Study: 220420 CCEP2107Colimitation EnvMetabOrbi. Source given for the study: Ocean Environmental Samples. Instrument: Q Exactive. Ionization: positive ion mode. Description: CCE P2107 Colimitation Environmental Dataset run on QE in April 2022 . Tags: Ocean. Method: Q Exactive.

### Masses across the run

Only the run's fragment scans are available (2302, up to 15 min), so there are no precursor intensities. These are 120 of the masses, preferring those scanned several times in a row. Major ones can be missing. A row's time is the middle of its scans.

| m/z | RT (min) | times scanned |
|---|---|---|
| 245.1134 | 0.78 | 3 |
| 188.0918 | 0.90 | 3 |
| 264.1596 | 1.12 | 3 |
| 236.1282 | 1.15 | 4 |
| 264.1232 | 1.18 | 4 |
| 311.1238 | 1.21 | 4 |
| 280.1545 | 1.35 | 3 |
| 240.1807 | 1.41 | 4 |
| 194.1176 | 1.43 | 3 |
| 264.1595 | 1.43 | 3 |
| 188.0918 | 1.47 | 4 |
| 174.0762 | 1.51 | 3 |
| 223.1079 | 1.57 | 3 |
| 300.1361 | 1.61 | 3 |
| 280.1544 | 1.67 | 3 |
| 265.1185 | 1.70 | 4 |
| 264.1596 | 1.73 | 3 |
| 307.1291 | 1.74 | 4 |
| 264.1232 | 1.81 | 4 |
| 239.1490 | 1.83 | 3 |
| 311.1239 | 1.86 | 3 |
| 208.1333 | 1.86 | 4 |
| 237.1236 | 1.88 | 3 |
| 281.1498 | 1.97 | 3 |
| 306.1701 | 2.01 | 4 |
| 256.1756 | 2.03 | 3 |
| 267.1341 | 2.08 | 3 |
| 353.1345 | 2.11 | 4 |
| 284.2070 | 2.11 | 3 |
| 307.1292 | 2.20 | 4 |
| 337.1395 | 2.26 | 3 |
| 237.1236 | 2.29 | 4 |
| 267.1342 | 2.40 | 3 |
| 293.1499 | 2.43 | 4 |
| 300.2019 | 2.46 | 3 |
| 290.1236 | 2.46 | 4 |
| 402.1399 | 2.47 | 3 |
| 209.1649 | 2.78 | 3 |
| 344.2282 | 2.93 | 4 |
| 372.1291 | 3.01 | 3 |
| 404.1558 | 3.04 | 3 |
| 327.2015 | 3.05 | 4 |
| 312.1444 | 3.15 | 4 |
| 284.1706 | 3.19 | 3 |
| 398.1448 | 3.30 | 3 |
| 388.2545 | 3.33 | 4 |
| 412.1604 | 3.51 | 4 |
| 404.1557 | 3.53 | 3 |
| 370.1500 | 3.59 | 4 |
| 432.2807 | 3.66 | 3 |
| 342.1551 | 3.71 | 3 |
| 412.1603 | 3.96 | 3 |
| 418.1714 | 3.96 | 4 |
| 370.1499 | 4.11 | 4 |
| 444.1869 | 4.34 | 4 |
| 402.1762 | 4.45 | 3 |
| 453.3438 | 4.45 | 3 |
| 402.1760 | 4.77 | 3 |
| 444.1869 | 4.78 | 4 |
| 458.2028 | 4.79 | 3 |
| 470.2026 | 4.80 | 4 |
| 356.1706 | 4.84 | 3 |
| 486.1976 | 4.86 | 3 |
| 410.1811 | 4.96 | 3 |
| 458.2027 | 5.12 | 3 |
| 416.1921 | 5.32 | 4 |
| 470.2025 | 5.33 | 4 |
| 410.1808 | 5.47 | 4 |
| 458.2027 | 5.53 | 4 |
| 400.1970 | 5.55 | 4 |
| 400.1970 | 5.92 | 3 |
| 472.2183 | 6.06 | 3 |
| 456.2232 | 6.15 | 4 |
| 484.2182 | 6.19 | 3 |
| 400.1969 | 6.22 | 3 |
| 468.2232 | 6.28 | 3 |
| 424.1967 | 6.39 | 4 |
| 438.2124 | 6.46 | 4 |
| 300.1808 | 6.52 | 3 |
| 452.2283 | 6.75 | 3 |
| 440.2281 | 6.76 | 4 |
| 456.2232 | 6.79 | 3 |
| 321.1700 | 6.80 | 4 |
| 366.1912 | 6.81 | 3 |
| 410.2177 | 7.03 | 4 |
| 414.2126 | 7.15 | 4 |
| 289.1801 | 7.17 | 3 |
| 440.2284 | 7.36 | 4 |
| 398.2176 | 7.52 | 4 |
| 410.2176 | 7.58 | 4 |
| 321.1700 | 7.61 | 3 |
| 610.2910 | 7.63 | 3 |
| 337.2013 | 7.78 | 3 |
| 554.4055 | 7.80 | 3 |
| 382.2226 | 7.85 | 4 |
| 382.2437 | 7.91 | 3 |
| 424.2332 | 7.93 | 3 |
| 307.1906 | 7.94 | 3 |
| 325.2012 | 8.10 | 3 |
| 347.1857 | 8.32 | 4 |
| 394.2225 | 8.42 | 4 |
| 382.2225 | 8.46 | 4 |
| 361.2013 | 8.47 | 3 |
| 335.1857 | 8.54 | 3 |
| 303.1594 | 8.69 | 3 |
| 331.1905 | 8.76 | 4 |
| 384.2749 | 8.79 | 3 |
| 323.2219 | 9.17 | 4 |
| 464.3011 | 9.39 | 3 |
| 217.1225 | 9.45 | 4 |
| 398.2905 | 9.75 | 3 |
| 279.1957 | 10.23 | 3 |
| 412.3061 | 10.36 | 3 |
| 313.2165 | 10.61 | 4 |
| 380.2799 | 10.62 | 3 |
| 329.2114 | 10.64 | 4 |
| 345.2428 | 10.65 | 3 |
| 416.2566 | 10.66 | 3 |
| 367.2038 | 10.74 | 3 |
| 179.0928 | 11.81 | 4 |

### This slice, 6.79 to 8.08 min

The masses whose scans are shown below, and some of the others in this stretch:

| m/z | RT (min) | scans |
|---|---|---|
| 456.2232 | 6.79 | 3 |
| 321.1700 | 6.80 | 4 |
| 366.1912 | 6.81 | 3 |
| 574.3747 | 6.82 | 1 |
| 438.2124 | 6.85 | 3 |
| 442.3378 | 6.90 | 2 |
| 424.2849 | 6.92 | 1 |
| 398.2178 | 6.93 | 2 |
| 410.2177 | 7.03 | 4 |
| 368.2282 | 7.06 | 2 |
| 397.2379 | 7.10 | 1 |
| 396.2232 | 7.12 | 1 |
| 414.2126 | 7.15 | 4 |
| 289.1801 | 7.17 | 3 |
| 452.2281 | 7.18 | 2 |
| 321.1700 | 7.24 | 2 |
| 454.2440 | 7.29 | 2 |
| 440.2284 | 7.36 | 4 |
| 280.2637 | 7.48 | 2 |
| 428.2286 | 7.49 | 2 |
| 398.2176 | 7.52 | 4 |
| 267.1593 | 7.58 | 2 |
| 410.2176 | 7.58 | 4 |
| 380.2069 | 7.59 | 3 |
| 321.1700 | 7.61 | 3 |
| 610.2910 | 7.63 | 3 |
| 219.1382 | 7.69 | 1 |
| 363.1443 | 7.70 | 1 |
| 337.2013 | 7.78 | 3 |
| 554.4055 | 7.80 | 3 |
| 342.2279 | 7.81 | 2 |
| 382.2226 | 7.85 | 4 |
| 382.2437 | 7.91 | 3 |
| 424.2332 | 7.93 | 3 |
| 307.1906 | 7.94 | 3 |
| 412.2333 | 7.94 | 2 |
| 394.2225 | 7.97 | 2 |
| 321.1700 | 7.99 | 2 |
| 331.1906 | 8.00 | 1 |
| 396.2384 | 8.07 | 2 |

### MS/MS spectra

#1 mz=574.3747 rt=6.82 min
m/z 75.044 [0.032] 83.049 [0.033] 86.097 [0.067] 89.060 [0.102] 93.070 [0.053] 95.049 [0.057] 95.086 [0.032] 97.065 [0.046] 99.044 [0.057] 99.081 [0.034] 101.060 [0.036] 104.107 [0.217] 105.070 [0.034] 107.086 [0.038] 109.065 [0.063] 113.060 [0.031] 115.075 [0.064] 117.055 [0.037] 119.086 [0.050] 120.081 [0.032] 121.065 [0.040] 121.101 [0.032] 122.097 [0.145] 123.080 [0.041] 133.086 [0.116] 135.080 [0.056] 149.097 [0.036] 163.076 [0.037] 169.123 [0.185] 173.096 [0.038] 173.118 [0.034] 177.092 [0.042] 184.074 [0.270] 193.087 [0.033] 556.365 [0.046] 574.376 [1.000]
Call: Level 4: C33H51NO7 | [M+H]+.
Peaks: 574.376 C33H52NO7+ precursor | 556.365 C33H50NO6+ loss of H2O | 193.087 C11H13O3+ | 177.092 C11H13O2+ | 173.118 C9H17O3+ | 173.096 C12H13O+ | 169.123 C10H17O2+ | 163.076 C10H11O2+ | 149.097 C10H13O+ | 135.080 C9H11O+ | 123.080 C8H11O+ | 122.097 C8H12N+ | 121.101 C9H13+ | 121.065 C8H9O+ | 120.081 C8H10N+ | 119.086 C9H11+ | 117.055 C5H9O3+ | 115.075 C6H11O2+ | 113.060 C6H9O2+ | 109.065 C7H9O+ | 107.086 C8H11+ | 105.070 C8H9+ | 104.107 C5H14NO+ | 101.060 C5H9O2+ | 99.081 C6H11O+ | 99.044 C5H7O2+ | 97.065 C6H9O+ | 95.086 C7H11+ | 95.049 C6H7O+ | 93.070 C7H9+ | 86.097 C5H12N+ | 83.049 C5H7O+ | 75.044 C3H7O2+

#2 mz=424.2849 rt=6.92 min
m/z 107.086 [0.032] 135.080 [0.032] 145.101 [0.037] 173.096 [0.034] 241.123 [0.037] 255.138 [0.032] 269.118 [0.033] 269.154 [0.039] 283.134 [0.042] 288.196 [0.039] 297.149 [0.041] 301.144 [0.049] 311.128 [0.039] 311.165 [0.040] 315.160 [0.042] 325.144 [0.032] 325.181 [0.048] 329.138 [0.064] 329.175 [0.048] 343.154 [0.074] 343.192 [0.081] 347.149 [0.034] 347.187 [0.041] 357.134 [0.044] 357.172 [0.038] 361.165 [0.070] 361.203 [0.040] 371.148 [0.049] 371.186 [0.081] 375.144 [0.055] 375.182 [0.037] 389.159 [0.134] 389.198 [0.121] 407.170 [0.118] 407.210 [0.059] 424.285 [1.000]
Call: Ion formula probably C27H38NO3+. The call may need more than this one scan.

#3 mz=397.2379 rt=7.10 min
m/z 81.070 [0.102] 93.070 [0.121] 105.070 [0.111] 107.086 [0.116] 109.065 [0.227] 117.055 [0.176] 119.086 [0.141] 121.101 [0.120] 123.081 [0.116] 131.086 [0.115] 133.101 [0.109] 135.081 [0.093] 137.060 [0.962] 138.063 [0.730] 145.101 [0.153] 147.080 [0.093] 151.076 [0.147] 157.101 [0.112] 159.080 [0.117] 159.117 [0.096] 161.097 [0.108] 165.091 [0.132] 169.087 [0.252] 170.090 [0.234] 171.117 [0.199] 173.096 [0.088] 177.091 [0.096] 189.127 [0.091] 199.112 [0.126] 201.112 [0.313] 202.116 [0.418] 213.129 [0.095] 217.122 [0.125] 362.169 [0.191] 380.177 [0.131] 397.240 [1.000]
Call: Ion formula probably C25H33O4+. A better scan would help confirm this.
Peaks: 397.240 C25H33O4+ precursor | 217.122 C14H17O2+ loss of C11H16O2 | 201.112 C10H17O4+ loss of C15H16 | 199.112 C14H15O+ loss of C11H18O3 | 189.127 C13H17O+ | 177.091 C11H13O2+ | 173.096 C12H13O+ | 171.117 C13H15+ | 169.087 C9H13O3+ | 165.091 C10H13O2+ | 161.097 C11H13O+ | 159.117 C12H15+ | 159.080 C11H11O+ | 157.101 C12H13+ | 151.076 C9H11O2+ | 147.080 C10H11O+ | 145.101 C11H13+ | 137.060 C8H9O2+ | 135.081 C9H11O+ | 133.101 C10H13+ | 131.086 C10H11+ | 123.081 C8H11O+ | 121.101 C9H13+ | 119.086 C9H11+ | 117.055 C5H9O3+ | 109.065 C7H9O+ | 107.086 C8H11+ | 105.070 C8H9+ | 93.070 C7H9+ | 81.070 C6H9+

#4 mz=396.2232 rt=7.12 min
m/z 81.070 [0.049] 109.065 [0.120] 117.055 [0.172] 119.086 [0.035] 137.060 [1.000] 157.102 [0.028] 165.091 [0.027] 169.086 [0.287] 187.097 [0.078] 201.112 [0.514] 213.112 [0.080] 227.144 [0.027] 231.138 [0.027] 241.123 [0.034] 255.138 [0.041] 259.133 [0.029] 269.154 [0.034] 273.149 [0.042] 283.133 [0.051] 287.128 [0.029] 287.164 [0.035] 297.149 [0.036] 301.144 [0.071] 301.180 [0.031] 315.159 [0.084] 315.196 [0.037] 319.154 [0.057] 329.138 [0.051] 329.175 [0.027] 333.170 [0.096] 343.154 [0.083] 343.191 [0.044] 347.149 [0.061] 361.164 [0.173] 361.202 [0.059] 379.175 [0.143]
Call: C17H34NO9+; most likely C17H30O9 as [M+NH4]+. No structure assigned.
Peaks: 213.112 C11H17O4+ | 201.112 C10H17O4+ loss of C7H17NO5 | 187.097 C9H15O4+ | 169.086 C9H13O3+ | 137.060 C8H9O2+ | 117.055 C5H9O3+ | 109.065 C7H9O+ | 81.070 C6H9+

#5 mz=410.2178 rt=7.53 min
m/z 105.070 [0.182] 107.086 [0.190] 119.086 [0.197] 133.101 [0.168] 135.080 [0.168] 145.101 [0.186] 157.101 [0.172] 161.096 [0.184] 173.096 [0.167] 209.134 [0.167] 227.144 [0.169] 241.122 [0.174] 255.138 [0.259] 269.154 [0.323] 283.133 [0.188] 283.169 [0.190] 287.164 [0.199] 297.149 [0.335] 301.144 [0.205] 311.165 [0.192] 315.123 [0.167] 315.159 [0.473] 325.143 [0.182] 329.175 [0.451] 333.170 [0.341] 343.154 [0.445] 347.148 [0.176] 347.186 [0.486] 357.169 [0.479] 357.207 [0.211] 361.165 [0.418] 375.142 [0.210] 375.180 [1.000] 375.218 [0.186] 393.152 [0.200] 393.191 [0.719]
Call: C21H32NO7+; most likely C21H28O7 as [M+NH4]+. No structure assigned.
Peaks: 393.191 C21H29O7+ loss of NH3 | 375.180 C21H27O6+ loss of H2O + NH3 | 361.165 C20H25O6+ | 357.169 C21H25O5+ loss of 2 H2O + NH3 | 347.186 C20H27O5+ loss of CH5NO2 | 347.148 C19H23O6+ | 343.154 C20H23O5+ | 333.170 C19H25O5+ loss of C2H7NO2 | 329.175 C20H25O4+ | 325.143 C20H21O4+ | 315.159 C19H23O4+ | 315.123 C18H19O5+ | 311.165 C20H23O3+ | 301.144 C18H21O4+ | 297.149 C19H21O3+ | 287.164 C18H23O3+ loss of C3H9NO4 | 283.169 C19H23O2+ | 283.133 C18H19O3+ | 269.154 C18H21O2+ | 227.144 C16H19O+ loss of C5H13NO6 | 209.134 C16H17+ | 173.096 C12H13O+ | 161.096 C11H13O+ | 157.101 C12H13+ | 145.101 C11H13+ | 135.080 C9H11O+ | 133.101 C10H13+ | 119.086 C9H11+ | 107.086 C8H11+ | 105.070 C8H9+

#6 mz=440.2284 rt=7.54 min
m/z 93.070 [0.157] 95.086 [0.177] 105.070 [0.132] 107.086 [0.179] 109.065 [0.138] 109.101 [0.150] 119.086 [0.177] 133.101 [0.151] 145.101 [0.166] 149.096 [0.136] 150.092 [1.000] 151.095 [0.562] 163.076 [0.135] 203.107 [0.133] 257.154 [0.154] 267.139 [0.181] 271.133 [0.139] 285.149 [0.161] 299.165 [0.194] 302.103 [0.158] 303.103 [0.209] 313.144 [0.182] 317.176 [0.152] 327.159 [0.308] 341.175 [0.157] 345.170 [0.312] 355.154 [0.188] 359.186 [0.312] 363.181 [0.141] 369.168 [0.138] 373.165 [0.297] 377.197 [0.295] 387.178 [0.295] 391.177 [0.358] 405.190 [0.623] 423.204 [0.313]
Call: Ion formula C22H34NO8+; adduct and structure open.
Peaks: 405.190 C22H29O7+ loss of H2O + NH3 | 391.177 C21H27O7+ | 377.197 C21H29O6+ loss of CH5NO2 | 373.165 C21H25O6+ | 363.181 C20H27O6+ loss of C2H7NO2 | 359.186 C21H27O5+ | 355.154 C21H23O5+ | 345.170 C20H25O5+ | 341.175 C21H25O4+ | 327.159 C20H23O4+ | 317.176 C19H25O4+ loss of C3H9NO4 | 313.144 C19H21O4+ | 299.165 C19H23O3+ | 257.154 C17H21O2+ loss of C5H13NO6 | 203.107 C13H15O2+ | 163.076 C10H11O2+ | 150.092 C9H12NO+ | 149.096 C10H13O+ | 145.101 C11H13+ | 133.101 C10H13+ | 119.086 C9H11+ | 109.101 C8H13+ | 109.065 C7H9O+ | 107.086 C8H11+ | 105.070 C8H9+ | 95.086 C7H11+ | 93.070 C7H9+

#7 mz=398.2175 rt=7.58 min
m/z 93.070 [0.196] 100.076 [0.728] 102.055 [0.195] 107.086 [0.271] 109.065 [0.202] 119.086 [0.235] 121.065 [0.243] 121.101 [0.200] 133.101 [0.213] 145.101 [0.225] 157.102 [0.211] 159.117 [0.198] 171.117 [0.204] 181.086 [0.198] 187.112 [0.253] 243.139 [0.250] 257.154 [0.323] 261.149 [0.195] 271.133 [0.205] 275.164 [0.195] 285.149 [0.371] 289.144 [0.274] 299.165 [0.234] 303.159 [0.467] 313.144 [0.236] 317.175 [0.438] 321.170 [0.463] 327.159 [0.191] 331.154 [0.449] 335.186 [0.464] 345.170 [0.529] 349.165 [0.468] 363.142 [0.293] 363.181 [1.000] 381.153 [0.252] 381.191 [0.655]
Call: Ion formula C20H32NO7+; adduct and structure open.
Peaks: 381.191 C20H29O7+ loss of NH3 | 363.181 C20H27O6+ loss of H2O + NH3 | 349.165 C19H25O6+ | 345.170 C20H25O5+ loss of 2 H2O + NH3 | 335.186 C19H27O5+ loss of CH5NO2 | 331.154 C19H23O5+ | 327.159 C20H23O4+ | 321.170 C18H25O5+ loss of C2H7NO2 | 317.175 C19H25O4+ | 313.144 C19H21O4+ | 303.159 C18H23O4+ | 299.165 C19H23O3+ | 289.144 C17H21O4+ | 285.149 C18H21O3+ | 275.164 C17H23O3+ loss of C3H9NO4 | 271.133 C17H19O3+ | 261.149 C16H21O3+ loss of C4H11NO4 | 257.154 C17H21O2+ | 187.112 C13H15O+ | 181.086 C10H13O3+ | 171.117 C13H15+ | 159.117 C12H15+ | 157.102 C12H13+ | 145.101 C11H13+ | 133.101 C10H13+ | 121.101 C9H13+ | 121.065 C8H9O+ | 119.086 C9H11+ | 109.065 C7H9O+ | 107.086 C8H11+ | 93.070 C7H9+

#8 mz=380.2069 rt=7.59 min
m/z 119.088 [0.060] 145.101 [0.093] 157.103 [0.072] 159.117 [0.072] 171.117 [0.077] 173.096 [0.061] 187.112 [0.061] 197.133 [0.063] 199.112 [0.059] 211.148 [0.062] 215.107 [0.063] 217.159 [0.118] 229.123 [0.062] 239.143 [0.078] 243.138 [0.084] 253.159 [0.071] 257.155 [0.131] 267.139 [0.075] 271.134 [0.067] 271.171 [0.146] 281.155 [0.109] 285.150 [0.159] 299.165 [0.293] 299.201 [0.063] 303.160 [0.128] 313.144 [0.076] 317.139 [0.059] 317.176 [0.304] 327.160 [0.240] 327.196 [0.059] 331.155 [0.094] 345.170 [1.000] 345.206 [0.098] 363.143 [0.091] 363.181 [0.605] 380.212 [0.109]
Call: C20H30NO6+; most likely C20H26O6 as [M+NH4]+. No structure assigned.
Peaks: 363.181 C20H27O6+ loss of NH3 | 345.170 C20H25O5+ loss of H2O + NH3 | 331.155 C19H23O5+ | 327.160 C20H23O4+ loss of 2 H2O + NH3 | 317.176 C19H25O4+ loss of CH5NO2 | 317.139 C18H21O5+ | 313.144 C19H21O4+ | 303.160 C18H23O4+ loss of C2H7NO2 | 299.165 C19H23O3+ | 253.159 C18H21O+ | 243.138 C16H19O2+ loss of C4H11NO4 | 239.143 C17H19O+ | 229.123 C15H17O2+ loss of C5H13NO4 | 217.159 C15H21O+ loss of C5H9NO5 | 215.107 C14H15O2+ loss of C6H15NO4 | 211.148 C16H19+ loss of C4H11NO6 | 199.112 C14H15O+ loss of C6H15NO5 | 197.133 C15H17+ loss of C5H13NO6 | 187.112 C13H15O+ loss of C7H15NO5 | 173.096 C12H13O+ | 171.117 C13H15+ | 159.117 C12H15+ | 145.101 C11H13+

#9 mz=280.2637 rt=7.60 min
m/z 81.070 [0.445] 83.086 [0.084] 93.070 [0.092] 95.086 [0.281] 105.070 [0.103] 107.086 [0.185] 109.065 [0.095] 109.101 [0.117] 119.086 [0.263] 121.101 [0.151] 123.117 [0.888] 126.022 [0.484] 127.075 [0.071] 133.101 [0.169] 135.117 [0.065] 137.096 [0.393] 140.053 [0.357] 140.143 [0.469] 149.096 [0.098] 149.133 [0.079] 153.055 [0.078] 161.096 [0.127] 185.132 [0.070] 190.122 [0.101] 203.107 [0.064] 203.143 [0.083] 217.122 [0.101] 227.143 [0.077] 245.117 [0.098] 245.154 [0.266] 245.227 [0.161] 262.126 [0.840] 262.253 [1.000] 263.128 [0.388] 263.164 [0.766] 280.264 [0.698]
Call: Ion formula C18H34NO+; adduct and structure open.
Peaks: 280.264 C18H34NO+ precursor | 262.253 C18H32N+ loss of H2O | 245.227 C18H29+ loss of H2O + NH3 | 149.133 C11H17+ loss of C7H17NO | 149.096 C10H13O+ | 140.143 C9H18N+ loss of C9H16O | 137.096 C9H13O+ loss of C9H21N | 135.117 C10H15+ loss of C8H19NO | 133.101 C10H13+ | 123.117 C9H15+ loss of C9H19NO | 121.101 C9H13+ loss of C9H21NO | 119.086 C9H11+ | 109.101 C8H13+ loss of C10H21NO | 109.065 C7H9O+ loss of C11H25N | 107.086 C8H11+ loss of C10H23NO | 105.070 C8H9+ | 95.086 C7H11+ loss of C11H23NO | 93.070 C7H9+ loss of C11H25NO | 83.086 C6H11+ loss of C12H23NO | 81.070 C6H9+ loss of C12H25NO

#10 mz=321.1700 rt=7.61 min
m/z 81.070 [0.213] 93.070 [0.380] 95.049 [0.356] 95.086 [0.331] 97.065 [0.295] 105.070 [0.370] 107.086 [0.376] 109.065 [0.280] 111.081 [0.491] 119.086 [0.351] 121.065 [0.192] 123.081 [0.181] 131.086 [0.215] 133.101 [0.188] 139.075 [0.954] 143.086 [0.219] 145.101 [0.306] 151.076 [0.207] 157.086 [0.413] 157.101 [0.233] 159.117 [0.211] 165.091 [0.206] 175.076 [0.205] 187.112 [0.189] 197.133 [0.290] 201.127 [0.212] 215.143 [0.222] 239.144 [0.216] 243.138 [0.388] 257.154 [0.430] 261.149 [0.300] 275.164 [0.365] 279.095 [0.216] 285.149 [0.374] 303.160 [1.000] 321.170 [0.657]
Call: Ion formula C18H25O5+; adduct and structure open.
Peaks: 321.170 C18H25O5+ precursor | 303.160 C18H23O4+ loss of H2O | 285.149 C18H21O3+ loss of 2 H2O | 275.164 C17H23O3+ loss of CH2O2 | 261.149 C16H21O3+ loss of C2H4O2 | 257.154 C17H21O2+ loss of CH2O2 + H2O | 243.138 C16H19O2+ loss of C2H6O3 | 239.144 C17H19O+ | 215.143 C15H19O+ loss of C3H6O4 | 201.127 C14H17O+ loss of C4H8O4 | 197.133 C15H17+ loss of C3H8O5 | 187.112 C13H15O+ loss of C5H10O4 | 175.076 C11H11O2+ loss of C7H14O3 | 165.091 C10H13O2+ loss of C8H12O3 | 159.117 C12H15+ loss of C6H10O5 | 157.101 C12H13+ loss of C6H12O5 | 157.086 C8H13O3+ loss of C10H12O2 | 151.076 C9H11O2+ loss of C9H14O3 | 145.101 C11H13+ loss of C7H12O5 | 143.086 C11H11+ loss of C7H14O5 | 139.075 C8H11O2+ loss of C10H14O3 | 133.101 C10H13+ loss of C8H12O5 | 131.086 C10H11+ loss of C8H14O5 | 123.081 C8H11O+ loss of C10H14O4 | 121.065 C8H9O+ | 119.086 C9H11+ | 111.081 C7H11O+ | 109.065 C7H9O+ | 107.086 C8H11+ | 105.070 C8H9+ | 97.065 C6H9O+ | 95.086 C7H11+ | 95.049 C6H7O+ | 93.070 C7H9+ | 81.070 C6H9+

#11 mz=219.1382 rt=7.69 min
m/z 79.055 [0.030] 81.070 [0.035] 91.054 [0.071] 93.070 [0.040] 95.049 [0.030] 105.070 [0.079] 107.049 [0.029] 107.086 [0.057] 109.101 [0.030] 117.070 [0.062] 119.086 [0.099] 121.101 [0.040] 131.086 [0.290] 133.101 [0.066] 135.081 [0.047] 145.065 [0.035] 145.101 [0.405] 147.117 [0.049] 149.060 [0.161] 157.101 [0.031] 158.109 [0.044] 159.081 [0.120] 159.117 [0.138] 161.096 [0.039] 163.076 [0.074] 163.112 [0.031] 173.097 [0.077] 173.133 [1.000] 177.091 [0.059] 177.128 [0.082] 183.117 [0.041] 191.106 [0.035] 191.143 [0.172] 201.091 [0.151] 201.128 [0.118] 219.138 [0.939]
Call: Level 3: related to the [M+H-H2O]+ ion of parthenolide, C=C1C(=O)OC2C1CCC(C)=CCCC1(C)OC21, with -C (-12.0000 Da). That gives C14H19O2+. Treat the relationship as a lead only.
Peaks: 219.138 C14H19O2+ precursor | 201.128 C14H17O+ loss of H2O | 191.143 C13H19O+ loss of CO | 191.106 C12H15O2+ loss of C2H4 | 183.117 C14H15+ loss of 2 H2O | 177.128 C12H17O+ loss of C2H2O | 177.091 C11H13O2+ loss of C3H6 | 173.133 C13H17+ loss of CH2O2 | 163.112 C11H15O+ loss of C3H4O | 163.076 C10H11O2+ loss of C4H8 | 161.096 C11H13O+ loss of C3H6O | 159.117 C12H15+ loss of C2H4O2 | 159.081 C11H11O+ loss of C3H8O | 157.101 C12H13+ loss of C2H6O2 | 149.060 C9H9O2+ loss of C5H10 | 147.117 C11H15+ loss of C3H4O2 | 145.101 C11H13+ loss of C3H6O2 | 145.065 C10H9O+ loss of C4H10O | 135.081 C9H11O+ loss of C5H8O | 133.101 C10H13+ loss of C4H6O2 | 131.086 C10H11+ loss of C4H8O2 | 121.101 C9H13+ loss of C5H6O2 | 119.086 C9H11+ loss of C5H8O2 | 117.070 C9H9+ loss of C5H10O2 | 109.101 C8H13+ loss of C6H6O2 | 107.086 C8H11+ loss of C6H8O2 | 105.070 C8H9+ loss of C6H10O2 | 93.070 C7H9+ loss of C7H10O2 | 91.054 C7H7+ loss of C7H12O2 | 81.070 C6H9+ loss of C8H10O2 | 79.055 C6H7+ loss of C8H12O2

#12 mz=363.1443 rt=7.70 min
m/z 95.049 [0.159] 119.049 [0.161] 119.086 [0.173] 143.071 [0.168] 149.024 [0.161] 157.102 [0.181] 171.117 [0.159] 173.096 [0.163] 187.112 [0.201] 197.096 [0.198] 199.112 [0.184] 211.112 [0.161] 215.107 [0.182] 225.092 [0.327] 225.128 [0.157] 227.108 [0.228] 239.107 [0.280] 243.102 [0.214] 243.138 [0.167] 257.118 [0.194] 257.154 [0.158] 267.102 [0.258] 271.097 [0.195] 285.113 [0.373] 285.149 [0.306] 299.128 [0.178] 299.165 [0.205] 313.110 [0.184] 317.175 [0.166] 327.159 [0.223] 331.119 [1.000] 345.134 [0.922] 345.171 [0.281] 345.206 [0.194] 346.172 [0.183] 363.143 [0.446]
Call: Ion formula C19H23O7+; adduct and structure open.
Peaks: 363.143 C19H23O7+ precursor | 345.134 C19H21O6+ loss of H2O | 331.119 C18H19O6+ loss of CH4O | 299.128 C18H19O4+ loss of CH2O2 + H2O | 285.149 C18H21O3+ loss of CH2O4 | 285.113 C17H17O4+ loss of C2H6O3 | 271.097 C16H15O4+ loss of C3H8O3 | 267.102 C17H15O3+ | 257.154 C17H21O2+ loss of C2H2O5 | 257.118 C16H17O3+ loss of C3H6O4 | 243.138 C16H19O2+ loss of C3H4O5 | 243.102 C15H15O3+ loss of C4H8O4 | 239.107 C16H15O2+ loss of C3H8O5 | 227.108 C15H15O2+ loss of C4H8O5 | 225.128 C16H17O+ loss of C3H6O6 | 225.092 C15H13O2+ loss of C4H10O5 | 215.107 C14H15O2+ loss of C5H8O5 | 211.112 C15H15O+ loss of C4H8O6 | 199.112 C14H15O+ loss of C5H8O6 | 197.096 C14H13O+ loss of C5H10O6 | 187.112 C13H15O+ loss of C6H8O6 | 173.096 C12H13O+ loss of C7H10O6 | 171.117 C13H15+ loss of C6H8O7 | 157.102 C12H13+ | 149.024 C8H5O3+ | 143.071 C7H11O3+ | 119.086 C9H11+ | 119.049 C8H7O+ | 95.049 C6H7O+

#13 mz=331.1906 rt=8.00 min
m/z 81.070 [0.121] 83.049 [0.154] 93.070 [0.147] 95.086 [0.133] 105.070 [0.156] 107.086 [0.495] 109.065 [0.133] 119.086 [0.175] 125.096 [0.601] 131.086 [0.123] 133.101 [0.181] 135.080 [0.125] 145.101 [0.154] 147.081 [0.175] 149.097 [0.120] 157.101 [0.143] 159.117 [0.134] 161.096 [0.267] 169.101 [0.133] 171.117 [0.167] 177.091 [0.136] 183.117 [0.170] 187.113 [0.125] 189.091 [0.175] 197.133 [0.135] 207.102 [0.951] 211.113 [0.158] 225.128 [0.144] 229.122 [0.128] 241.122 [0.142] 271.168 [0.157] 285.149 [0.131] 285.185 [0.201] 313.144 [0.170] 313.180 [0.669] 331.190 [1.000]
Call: Ion formula C20H27O4+; adduct and structure open.
Peaks: 331.190 C20H27O4+ precursor | 313.180 C20H25O3+ loss of H2O | 285.185 C19H25O2+ loss of CH2O2 | 285.149 C18H21O3+ loss of C2H6O | 241.122 C16H17O2+ loss of C4H10O2 | 229.122 C15H17O2+ loss of C5H10O2 | 225.128 C16H17O+ loss of C4H10O3 | 211.113 C15H15O+ loss of C5H12O3 | 207.102 C12H15O3+ loss of C8H12O | 197.133 C15H17+ loss of C5H10O4 | 189.091 C12H13O2+ loss of C8H14O2 | 187.113 C13H15O+ loss of C7H12O3 | 183.117 C14H15+ loss of C6H12O4 | 177.091 C11H13O2+ loss of C9H14O2 | 171.117 C13H15+ loss of C7H12O4 | 169.101 C13H13+ loss of C7H14O4 | 161.096 C11H13O+ loss of C9H14O3 | 159.117 C12H15+ loss of C8H12O4 | 157.101 C12H13+ loss of C8H14O4 | 149.097 C10H13O+ loss of C10H14O3 | 147.081 C10H11O+ loss of C10H16O3 | 145.101 C11H13+ loss of C9H14O4 | 135.080 C9H11O+ loss of C11H16O3 | 133.101 C10H13+ loss of C10H14O4 | 131.086 C10H11+ | 125.096 C8H13O+ | 119.086 C9H11+ | 109.065 C7H9O+ | 107.086 C8H11+ | 105.070 C8H9+ | 95.086 C7H11+ | 93.070 C7H9+ | 83.049 C5H7O+ | 81.070 C6H9+

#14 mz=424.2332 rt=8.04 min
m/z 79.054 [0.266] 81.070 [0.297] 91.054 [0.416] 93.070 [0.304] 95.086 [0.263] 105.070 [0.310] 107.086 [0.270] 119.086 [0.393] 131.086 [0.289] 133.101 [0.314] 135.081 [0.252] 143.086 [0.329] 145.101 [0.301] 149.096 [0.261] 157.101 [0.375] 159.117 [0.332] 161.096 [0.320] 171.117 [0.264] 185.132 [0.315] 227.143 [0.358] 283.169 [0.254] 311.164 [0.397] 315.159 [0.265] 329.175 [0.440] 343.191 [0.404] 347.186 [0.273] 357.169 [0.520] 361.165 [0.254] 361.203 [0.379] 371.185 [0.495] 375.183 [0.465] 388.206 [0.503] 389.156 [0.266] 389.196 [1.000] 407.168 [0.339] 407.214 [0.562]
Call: C22H34NO7+; most likely C22H30O7 as [M+NH4]+. No structure assigned.
Peaks: 389.196 C22H29O6+ loss of H2O + NH3 | 371.185 C22H27O5+ loss of 2 H2O + NH3 | 361.165 C20H25O6+ | 357.169 C21H25O5+ | 347.186 C20H27O5+ loss of C2H7NO2 | 343.191 C21H27O4+ | 329.175 C20H25O4+ | 315.159 C19H23O4+ | 311.164 C20H23O3+ | 283.169 C19H23O2+ | 227.143 C16H19O+ loss of C6H15NO6 | 185.132 C14H17+ | 171.117 C13H15+ | 161.096 C11H13O+ | 159.117 C12H15+ | 157.101 C12H13+ | 149.096 C10H13O+ | 145.101 C11H13+ | 143.086 C11H11+ | 135.081 C9H11O+ | 133.101 C10H13+ | 131.086 C10H11+ | 119.086 C9H11+ | 107.086 C8H11+ | 105.070 C8H9+ | 95.086 C7H11+ | 93.070 C7H9+ | 91.054 C7H7+ | 81.070 C6H9+ | 79.054 C6H7+

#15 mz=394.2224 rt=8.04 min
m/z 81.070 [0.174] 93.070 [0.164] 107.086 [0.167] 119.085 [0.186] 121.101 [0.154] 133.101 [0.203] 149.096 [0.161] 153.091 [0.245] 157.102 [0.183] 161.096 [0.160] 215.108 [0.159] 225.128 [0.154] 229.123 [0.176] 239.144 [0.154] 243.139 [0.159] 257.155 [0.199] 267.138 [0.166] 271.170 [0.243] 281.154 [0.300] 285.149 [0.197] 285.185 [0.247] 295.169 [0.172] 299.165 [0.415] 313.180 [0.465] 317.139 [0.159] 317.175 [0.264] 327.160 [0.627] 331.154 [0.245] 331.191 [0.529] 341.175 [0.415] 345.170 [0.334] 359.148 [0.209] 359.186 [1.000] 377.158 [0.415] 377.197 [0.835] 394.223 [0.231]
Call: C21H32NO6+; most likely C21H28O6 as [M+NH4]+. No structure assigned.
Peaks: 394.223 C21H32NO6+ precursor | 377.197 C21H29O6+ loss of NH3 | 359.186 C21H27O5+ loss of H2O + NH3 | 345.170 C20H25O5+ | 341.175 C21H25O4+ loss of 2 H2O + NH3 | 331.191 C20H27O4+ loss of CH5NO2 | 331.154 C19H23O5+ | 327.160 C20H23O4+ | 317.175 C19H25O4+ loss of C2H7NO2 | 317.139 C18H21O5+ | 313.180 C20H25O3+ | 299.165 C19H23O3+ | 295.169 C20H23O2+ | 285.185 C19H25O2+ loss of C2H7NO4 | 285.149 C18H21O3+ | 281.154 C19H21O2+ | 271.170 C18H23O2+ loss of C3H9NO4 | 267.138 C18H19O2+ | 257.155 C17H21O2+ loss of C4H11NO4 | 243.139 C16H19O2+ loss of C5H13NO4 | 229.123 C15H17O2+ loss of C6H15NO4 | 215.108 C14H15O2+ loss of C7H17NO4 | 161.096 C11H13O+ | 157.102 C12H13+ | 153.091 C9H13O2+ | 149.096 C10H13O+ | 133.101 C10H13+ | 121.101 C9H13+ | 119.085 C9H11+ | 107.086 C8H11+ | 93.070 C7H9+ | 81.070 C6H9+

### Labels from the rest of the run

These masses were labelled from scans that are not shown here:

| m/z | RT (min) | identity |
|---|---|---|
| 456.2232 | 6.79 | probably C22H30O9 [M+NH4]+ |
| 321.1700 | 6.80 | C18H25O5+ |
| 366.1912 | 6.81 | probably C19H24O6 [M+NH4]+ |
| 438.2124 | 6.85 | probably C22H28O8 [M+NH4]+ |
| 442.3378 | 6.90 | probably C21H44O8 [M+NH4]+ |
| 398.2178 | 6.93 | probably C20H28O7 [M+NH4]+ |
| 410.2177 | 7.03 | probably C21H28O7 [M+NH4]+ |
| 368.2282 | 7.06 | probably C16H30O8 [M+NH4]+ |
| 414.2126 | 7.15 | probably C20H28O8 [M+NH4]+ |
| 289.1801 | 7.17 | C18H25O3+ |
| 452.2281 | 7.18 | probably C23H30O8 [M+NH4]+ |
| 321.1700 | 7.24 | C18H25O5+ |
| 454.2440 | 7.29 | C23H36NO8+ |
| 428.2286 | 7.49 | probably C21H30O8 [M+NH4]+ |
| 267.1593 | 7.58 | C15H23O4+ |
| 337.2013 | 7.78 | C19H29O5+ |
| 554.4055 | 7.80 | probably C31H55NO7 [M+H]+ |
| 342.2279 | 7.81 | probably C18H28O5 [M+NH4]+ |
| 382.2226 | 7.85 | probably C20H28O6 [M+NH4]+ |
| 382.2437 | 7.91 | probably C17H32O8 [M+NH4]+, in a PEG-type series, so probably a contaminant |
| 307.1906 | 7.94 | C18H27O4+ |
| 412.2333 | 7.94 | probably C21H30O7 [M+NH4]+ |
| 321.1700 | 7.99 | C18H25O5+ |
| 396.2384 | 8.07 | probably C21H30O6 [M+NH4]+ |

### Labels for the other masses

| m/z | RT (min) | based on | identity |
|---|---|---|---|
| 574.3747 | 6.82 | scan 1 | probably C33H51NO7 [M+H]+ |
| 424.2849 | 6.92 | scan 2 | tentatively C27H38NO3+ |
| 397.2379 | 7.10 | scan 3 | tentatively C25H33O4+ |
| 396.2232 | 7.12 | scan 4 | probably C17H30O9 [M+NH4]+ |
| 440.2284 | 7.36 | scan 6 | C22H34NO8+ |
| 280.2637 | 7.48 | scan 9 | C18H34NO+ |
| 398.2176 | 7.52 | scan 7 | C20H32NO7+ |
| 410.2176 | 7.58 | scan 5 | probably C21H28O7 [M+NH4]+ |
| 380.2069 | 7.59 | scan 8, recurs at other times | probably C20H26O6 [M+NH4]+ (perhaps background, or a peak's tail) |
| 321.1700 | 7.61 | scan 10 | C18H25O5+ |
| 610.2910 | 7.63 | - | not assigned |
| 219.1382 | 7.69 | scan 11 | C14H19O2+ |
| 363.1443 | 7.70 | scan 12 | C19H23O7+ |
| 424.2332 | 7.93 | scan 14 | probably C22H30O7 [M+NH4]+ |
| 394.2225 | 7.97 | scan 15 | probably C21H28O6 [M+NH4]+ |
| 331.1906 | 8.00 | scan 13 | C20H27O4+ |